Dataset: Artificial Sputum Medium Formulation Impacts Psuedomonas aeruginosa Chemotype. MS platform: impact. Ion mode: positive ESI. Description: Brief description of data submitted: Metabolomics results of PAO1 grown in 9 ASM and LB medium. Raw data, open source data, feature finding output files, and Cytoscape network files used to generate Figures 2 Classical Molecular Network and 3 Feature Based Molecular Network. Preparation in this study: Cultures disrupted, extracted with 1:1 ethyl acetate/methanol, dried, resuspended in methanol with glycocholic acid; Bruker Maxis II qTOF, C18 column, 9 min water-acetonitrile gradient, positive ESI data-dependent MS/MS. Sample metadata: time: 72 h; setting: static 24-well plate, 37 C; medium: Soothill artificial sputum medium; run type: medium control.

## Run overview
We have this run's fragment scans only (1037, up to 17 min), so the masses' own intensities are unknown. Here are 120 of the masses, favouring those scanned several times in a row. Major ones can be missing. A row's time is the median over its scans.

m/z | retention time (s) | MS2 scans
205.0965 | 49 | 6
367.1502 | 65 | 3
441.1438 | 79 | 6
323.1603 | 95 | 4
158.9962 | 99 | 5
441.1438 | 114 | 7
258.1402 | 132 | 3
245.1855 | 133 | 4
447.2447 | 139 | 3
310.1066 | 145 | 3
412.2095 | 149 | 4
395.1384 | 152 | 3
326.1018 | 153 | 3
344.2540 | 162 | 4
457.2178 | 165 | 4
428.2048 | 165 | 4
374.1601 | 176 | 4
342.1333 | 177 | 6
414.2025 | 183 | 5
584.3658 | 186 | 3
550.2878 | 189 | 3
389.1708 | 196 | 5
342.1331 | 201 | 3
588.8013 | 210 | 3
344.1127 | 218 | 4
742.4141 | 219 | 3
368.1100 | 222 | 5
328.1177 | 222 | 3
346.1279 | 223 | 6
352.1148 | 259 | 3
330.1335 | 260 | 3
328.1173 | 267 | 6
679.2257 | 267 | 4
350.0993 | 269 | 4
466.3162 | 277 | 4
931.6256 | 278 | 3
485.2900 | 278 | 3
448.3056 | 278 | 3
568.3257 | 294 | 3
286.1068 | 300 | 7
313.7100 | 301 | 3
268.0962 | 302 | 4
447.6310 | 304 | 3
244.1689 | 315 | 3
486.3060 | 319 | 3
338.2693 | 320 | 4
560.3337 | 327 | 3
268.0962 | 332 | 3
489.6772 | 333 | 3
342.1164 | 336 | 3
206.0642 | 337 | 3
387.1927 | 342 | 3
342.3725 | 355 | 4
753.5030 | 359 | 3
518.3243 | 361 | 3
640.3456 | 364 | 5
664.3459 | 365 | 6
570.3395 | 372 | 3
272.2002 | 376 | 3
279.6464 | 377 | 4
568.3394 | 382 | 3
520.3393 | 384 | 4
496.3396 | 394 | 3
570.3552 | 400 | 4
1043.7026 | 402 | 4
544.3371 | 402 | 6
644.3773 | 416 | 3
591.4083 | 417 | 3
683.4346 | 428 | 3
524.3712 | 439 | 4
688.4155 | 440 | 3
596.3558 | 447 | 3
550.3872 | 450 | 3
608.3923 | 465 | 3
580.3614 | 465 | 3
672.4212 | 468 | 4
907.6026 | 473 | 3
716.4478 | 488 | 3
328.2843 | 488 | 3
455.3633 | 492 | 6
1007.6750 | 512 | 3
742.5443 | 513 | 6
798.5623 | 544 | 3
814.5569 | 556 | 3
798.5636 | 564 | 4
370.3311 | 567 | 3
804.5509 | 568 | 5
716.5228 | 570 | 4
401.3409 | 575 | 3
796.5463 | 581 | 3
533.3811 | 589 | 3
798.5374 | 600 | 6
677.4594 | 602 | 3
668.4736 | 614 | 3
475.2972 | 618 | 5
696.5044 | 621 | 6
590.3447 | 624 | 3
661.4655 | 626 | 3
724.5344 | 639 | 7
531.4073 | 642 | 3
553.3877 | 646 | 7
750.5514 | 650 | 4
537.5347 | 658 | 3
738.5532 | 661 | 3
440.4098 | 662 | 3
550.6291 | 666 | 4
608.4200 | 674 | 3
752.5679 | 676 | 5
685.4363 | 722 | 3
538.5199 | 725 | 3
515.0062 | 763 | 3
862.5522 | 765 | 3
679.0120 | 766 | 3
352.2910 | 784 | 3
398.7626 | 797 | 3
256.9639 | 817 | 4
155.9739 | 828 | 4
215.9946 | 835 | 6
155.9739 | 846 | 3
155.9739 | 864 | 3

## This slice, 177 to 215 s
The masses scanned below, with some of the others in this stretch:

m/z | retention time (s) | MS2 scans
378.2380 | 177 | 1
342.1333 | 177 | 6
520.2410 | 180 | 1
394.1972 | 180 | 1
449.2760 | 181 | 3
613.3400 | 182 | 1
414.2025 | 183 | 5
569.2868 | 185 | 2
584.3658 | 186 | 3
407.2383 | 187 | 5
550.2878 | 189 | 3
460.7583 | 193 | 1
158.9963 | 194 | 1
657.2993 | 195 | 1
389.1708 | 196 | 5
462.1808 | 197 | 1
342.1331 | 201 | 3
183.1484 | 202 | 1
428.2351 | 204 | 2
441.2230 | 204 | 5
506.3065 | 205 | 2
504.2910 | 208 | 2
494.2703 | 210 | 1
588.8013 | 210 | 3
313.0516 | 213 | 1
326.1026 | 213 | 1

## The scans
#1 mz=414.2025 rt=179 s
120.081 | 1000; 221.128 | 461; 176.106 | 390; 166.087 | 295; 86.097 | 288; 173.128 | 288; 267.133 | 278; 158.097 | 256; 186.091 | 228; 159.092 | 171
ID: Best ion formula, uncertain: C22H28N3O5+. (p = 0.56).
Structure candidates for C22H27N3O5 [M+H]+, most likely first:
Phe-Thr-Phe, CC(O)C(NC(=O)C(N)Cc1ccccc1)C(=O)NC(Cc1ccccc1)C(=O)O: 34%
Thr-Phe-Phe, CC(O)C(N)C(=O)NC(Cc1ccccc1)C(=O)NC(Cc1ccccc1)C(=O)O: 6%
something else: 60%

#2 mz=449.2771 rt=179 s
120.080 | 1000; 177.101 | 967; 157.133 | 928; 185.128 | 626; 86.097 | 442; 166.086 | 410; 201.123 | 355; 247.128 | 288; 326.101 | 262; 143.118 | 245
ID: Low-mass fragments fit 143.118 C7H15N2O+, 120.080 C8H10N+, 86.097 C5H12N+. No formula scored well. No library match.

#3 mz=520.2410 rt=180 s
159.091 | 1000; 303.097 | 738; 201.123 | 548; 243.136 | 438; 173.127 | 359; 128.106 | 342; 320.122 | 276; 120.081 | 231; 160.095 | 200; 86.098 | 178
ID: Low-mass fragments fit 159.091 C10H11N2+, 120.081 C8H10N+. No formula scored well. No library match.

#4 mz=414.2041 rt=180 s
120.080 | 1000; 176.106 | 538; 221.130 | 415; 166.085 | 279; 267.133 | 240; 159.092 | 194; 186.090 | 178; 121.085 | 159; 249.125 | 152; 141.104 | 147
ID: [M+H]+ of C22H27N3O5; a weak lead is Phe-Thr-Phe, CC(O)C(NC(=O)C(N)Cc1ccccc1)C(=O)NC(Cc1ccccc1)C(=O)O or something close to it. (p = 0.60) Likely class: Polypeptides. A better scan would help confirm this.

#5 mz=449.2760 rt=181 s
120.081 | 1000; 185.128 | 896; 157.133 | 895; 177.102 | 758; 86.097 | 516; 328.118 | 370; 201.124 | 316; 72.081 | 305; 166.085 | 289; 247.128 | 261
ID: Best ion formula, uncertain: C23H37N4O5+. A better scan would help confirm this. (p = 0.74)

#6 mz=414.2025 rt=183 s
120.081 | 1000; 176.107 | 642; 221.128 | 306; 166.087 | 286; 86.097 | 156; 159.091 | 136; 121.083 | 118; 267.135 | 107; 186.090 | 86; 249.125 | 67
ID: Assigned ions: 176.107 C11H14NO+, 120.081 C8H10N+. [M+H]+ of C22H27N3O5; probably Phe-Thr-Phe, CC(O)C(NC(=O)C(N)Cc1ccccc1)C(=O)NC(Cc1ccccc1)C(=O)O or a near isomer. (p = 0.71) Likely class: Polypeptides.

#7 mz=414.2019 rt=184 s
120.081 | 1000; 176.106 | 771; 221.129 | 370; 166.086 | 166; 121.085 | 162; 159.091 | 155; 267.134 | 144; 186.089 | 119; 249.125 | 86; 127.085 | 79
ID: [M+H]+ of C22H27N3O5; probably Phe-Thr-Phe, CC(O)C(NC(=O)C(N)Cc1ccccc1)C(=O)NC(Cc1ccccc1)C(=O)O or a near isomer. (p = 0.70) Likely class: Polypeptides.

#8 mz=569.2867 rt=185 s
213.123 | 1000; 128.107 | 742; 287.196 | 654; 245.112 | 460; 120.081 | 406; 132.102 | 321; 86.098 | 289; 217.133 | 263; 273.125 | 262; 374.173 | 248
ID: Low-mass fragments fit 120.081 C8H10N+. No formula scored well. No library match.

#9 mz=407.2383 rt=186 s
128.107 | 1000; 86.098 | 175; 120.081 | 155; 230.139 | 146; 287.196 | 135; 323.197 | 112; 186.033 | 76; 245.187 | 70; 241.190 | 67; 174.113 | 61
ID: C18H35N2O8+; most likely C18H34N2O8 as [M+H]+. No structure assigned. A better scan would help confirm this. (p = 0.81)

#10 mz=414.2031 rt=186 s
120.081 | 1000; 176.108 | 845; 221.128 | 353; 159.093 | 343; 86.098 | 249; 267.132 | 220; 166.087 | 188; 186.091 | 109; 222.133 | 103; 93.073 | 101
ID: Best ion formula, uncertain: C22H28N3O5+. (p = 0.59).
Structure candidates for C22H27N3O5 [M+H]+, most likely first:
Thr-Phe-Phe, CC(O)C(N)C(=O)NC(Cc1ccccc1)C(=O)NC(Cc1ccccc1)C(=O)O: 34%
Phe-Thr-Phe, CC(O)C(NC(=O)C(N)Cc1ccccc1)C(=O)NC(Cc1ccccc1)C(=O)O: 8%
something else: 58%

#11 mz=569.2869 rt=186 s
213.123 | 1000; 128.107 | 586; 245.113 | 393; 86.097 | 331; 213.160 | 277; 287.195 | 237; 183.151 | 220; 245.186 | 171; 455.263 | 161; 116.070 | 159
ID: Low-mass fragments fit 116.070 C5H10NO2+, 86.097 C5H12N+. No formula scored well. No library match.

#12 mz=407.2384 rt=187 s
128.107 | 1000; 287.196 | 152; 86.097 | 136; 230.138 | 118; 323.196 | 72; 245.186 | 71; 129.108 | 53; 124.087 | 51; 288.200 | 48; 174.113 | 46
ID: C18H35N2O8+; most likely C18H34N2O8 as [M+H]+. No structure assigned. A better scan would help confirm this. (p = 0.82)

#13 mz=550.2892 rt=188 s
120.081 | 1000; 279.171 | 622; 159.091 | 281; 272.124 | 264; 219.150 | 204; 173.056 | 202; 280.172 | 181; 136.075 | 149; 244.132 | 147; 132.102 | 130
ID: C26H40N5O8+; most likely C26H39N5O8 as [M+H]+. No structure assigned. A better scan would help confirm this. (p = 0.92)

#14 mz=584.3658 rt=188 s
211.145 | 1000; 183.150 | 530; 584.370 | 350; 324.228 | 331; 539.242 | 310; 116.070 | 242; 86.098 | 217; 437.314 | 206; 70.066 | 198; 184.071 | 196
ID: Best ion formula, uncertain: C28H50N5O8+. (p = 0.56).
Structure candidates for C28H49N5O8 [M+H]+, most likely first:
CCC(C)C(N)C(=O)N1CCCC1C(=O)NC(C(=O)NC(C(=O)NC(CCC(=O)O)C(=O)O)C(C)CC)C(C)CC (in silico): 6%
CCC(C)C(NC(=O)C(NC(=O)C1CCCN1C(=O)C(N)CC(C)C)C(C)CC)C(=O)NC(CCC(=O)O)C(=O)O (in silico): 4%
something else: 90%

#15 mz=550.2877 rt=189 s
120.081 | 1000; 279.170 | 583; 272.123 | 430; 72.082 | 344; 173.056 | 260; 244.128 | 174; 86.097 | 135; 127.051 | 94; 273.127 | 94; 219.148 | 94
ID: C26H40N5O8+; most likely C26H39N5O8 as [M+H]+. No structure assigned. (p = 0.94)

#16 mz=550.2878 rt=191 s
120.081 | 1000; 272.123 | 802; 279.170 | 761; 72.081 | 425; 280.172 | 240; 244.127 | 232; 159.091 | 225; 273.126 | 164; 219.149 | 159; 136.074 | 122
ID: Best ion formula, uncertain: C26H40N5O8+. (p = 0.56)

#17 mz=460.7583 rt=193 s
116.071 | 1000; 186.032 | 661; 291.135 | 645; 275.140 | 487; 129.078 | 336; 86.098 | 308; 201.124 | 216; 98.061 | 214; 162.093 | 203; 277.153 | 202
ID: Low-mass fragments fit 116.071 C5H10NO2+. No formula scored well. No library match.

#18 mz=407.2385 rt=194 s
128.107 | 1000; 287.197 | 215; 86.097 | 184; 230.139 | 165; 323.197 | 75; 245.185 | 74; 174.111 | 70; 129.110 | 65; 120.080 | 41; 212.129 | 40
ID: C18H35N2O8+; most likely C18H34N2O8 as [M+H]+. No structure assigned. A better scan would help confirm this. (p = 0.79)

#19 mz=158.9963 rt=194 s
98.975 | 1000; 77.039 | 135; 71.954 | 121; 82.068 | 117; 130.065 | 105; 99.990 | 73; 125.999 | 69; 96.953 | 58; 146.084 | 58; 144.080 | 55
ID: Neutral losses: C2H4O2 to 98.975. Ranked ion formulas (unconfirmed): C5H4ClN2O2+, score 0.11. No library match.

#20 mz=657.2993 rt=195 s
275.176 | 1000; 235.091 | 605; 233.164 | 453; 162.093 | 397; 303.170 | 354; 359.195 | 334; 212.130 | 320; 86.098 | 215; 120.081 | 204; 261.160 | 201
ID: Low-mass fragments fit 120.081 C8H10N+. No formula scored well. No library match.

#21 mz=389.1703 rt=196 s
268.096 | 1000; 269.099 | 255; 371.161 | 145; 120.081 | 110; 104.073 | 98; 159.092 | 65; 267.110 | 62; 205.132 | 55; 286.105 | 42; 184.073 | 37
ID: Neutral losses: H2O to 371.161. [M+H]+ of C20H24N2O6; best candidate, uncertain: O=C(NC(CO)(CO)CO)c1cc2cc3c4c(c2oc1=O)CCCN4CCC3. (p = 0.58).
Structure candidates for C20H24N2O6 [M+H]+, most likely first:
O=C(NC(CO)(CO)CO)c1cc2cc3c4c(c2oc1=O)CCCN4CCC3: 58%
something else: 42%

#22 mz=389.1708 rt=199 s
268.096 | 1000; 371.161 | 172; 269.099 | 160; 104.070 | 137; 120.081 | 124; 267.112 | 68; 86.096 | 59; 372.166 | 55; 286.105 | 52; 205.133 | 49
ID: Neutral losses: H2O to 371.161. Fragments: 371.161 C20H23N2O5+, 268.096 C16H14NO3+. [M+H]+ of C20H24N2O6; best candidate, uncertain: O=C(NC(CO)(CO)CO)c1cc2cc3c4c(c2oc1=O)CCCN4CCC3. (p = 0.59).
Structure candidates for C20H24N2O6 [M+H]+, most likely first:
O=C(NC(CO)(CO)CO)c1cc2cc3c4c(c2oc1=O)CCCN4CCC3: 59%
something else: 41%

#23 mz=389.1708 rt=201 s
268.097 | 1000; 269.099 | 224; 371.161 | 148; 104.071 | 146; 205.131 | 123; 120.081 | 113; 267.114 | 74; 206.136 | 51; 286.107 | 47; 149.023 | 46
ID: Neutral losses: H2O to 371.161. Fragment formulas: 371.161 C20H23N2O5+, 286.107 C16H16NO4+, 268.097 C16H14NO3+, 149.023 C8H5O3+, 120.081 C8H10N+, 104.071 C4H10NO2+. [M+H]+ of C20H24N2O6; best candidate, uncertain: O=C(NC(CO)(CO)CO)c1cc2cc3c4c(c2oc1=O)CCCN4CCC3. (p = 0.61). Likely class: Coumarins and derivatives.
Structure candidates for C20H24N2O6 [M+H]+, most likely first:
O=C(NC(CO)(CO)CO)c1cc2cc3c4c(c2oc1=O)CCCN4CCC3: 61%
something else: 39%

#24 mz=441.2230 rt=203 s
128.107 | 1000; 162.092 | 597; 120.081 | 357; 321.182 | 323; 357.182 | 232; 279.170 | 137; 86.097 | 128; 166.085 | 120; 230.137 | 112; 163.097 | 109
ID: Neutral losses: C6H10O5 to 279.170. Best ion formula, uncertain: C21H33N2O8+. (p = 0.68)

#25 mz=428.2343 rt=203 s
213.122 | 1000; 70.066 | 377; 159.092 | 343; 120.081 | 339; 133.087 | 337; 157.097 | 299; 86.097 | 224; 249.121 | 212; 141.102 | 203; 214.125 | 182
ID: Low-mass fragments fit 159.092 C10H11N2+, 133.087 C6H13O3+, 120.081 C8H10N+, 70.066 C4H8N+. No formula scored well. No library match.

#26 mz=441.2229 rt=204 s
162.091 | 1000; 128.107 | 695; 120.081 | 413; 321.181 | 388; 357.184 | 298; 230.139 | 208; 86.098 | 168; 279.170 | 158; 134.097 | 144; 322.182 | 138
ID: Neutral losses: C6H10O5 to 279.170. Best ion formula, uncertain: C21H33N2O8+. (p = 0.68)

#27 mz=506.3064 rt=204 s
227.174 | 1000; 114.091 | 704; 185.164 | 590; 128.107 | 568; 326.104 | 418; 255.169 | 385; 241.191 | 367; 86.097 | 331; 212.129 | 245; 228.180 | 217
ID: Best ion formula, uncertain: C23H44N3O9+. A better scan would help confirm this. (p = 0.71)

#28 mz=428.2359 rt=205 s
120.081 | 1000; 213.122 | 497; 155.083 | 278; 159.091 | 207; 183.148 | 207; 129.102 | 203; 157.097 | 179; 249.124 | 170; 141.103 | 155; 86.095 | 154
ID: Low-mass fragments fit 141.103 C7H13N2O+, 129.102 C6H13N2O+, 120.081 C8H10N+. No formula scored well. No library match.

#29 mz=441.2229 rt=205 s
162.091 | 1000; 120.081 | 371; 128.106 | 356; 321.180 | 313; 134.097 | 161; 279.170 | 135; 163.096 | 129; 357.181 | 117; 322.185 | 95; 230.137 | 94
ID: Neutral losses: C6H10O5 to 279.170. Assigned ions: 162.091 C10H12NO+, 120.081 C8H10N+. Best ion formula, uncertain: C21H33N2O8+. (p = 0.68)

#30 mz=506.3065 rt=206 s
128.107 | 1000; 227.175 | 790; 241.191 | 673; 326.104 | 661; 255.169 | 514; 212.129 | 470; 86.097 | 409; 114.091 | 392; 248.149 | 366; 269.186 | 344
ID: Best ion formula, uncertain: C23H44N3O9+. A better scan would help confirm this. (p = 0.71)

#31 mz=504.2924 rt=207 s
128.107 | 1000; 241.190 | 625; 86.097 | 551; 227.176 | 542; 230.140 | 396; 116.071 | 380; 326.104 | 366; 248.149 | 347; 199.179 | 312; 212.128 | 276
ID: Best ion formula, uncertain: C23H42N3O9+. A better scan would help confirm this. (p = 0.70)

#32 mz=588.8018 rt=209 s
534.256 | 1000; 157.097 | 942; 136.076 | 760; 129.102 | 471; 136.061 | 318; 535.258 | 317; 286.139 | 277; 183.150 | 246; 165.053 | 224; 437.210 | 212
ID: Low-mass fragments fit 136.076 C8H10NO+. No formula scored well. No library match.

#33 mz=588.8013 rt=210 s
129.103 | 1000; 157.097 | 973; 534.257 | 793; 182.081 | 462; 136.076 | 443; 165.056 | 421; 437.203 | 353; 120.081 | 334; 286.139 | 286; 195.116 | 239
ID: Low-mass fragments fit 136.076 C8H10NO+, 120.081 C8H10N+. No formula scored well. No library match.

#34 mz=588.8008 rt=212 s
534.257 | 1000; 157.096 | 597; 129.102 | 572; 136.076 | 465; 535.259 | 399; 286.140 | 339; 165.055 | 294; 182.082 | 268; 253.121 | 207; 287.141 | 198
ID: Low-mass fragments fit 136.076 C8H10NO+. No formula scored well. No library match.

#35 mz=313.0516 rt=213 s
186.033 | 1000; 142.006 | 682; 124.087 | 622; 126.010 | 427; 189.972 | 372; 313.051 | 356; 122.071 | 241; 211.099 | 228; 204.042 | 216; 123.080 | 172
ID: Assigned product ions: 189.972 C6H5ClNO2S+, 186.033 C6H8N3O2S+, 142.006 C6H5ClNO+, 126.010 C6H5ClN+, 124.087 C6H10N3+, 122.071 C6H8N3+. C12H14ClN4O2S+; most likely C12H13ClN4O2S as [M+H]+. No structure assigned. (p = 0.99). Likely class: Benzene and substituted derivatives.
Structure candidates for C12H13ClN4O2S [M+H]+, most likely first:
Cc1cc(NS(=O)(=O)c2ccc(N)c(Cl)c2)nc(C)n1 (in silico): 12%
something else: 88%

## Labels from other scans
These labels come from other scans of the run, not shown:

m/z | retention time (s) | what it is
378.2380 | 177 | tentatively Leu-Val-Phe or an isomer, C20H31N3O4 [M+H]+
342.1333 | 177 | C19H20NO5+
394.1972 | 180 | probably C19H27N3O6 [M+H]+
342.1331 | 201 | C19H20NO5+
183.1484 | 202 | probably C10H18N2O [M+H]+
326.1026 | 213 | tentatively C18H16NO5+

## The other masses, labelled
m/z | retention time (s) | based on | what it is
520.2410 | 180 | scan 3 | unknown
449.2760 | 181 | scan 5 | tentatively C23H37N4O5+
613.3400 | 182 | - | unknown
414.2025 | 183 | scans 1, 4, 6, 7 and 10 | likely Phe-Thr-Phe or an isomer, C22H27N3O5 [M+H]+
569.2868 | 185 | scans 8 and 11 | unknown
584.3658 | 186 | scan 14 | tentatively C28H50N5O8+
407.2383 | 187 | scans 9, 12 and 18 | probably C18H34N2O8 [M+H]+
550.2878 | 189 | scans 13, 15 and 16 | probably C26H39N5O8 [M+H]+
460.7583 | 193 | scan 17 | unknown
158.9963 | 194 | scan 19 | unknown
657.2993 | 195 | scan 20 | unknown
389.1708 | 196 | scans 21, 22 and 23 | tentatively O=C(NC(CO)(CO)CO)c1cc2cc3c4c(c2oc1=O)CCCN4CCC3, C20H24N2O6 [M+H]+
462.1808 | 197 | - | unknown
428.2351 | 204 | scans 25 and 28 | unknown
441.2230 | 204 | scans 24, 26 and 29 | tentatively C21H33N2O8+
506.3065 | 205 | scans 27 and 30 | tentatively C23H44N3O9+
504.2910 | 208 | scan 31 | tentatively C23H42N3O9+
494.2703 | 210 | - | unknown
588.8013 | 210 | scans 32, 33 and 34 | unknown
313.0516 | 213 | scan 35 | probably C12H13ClN4O2S [M+H]+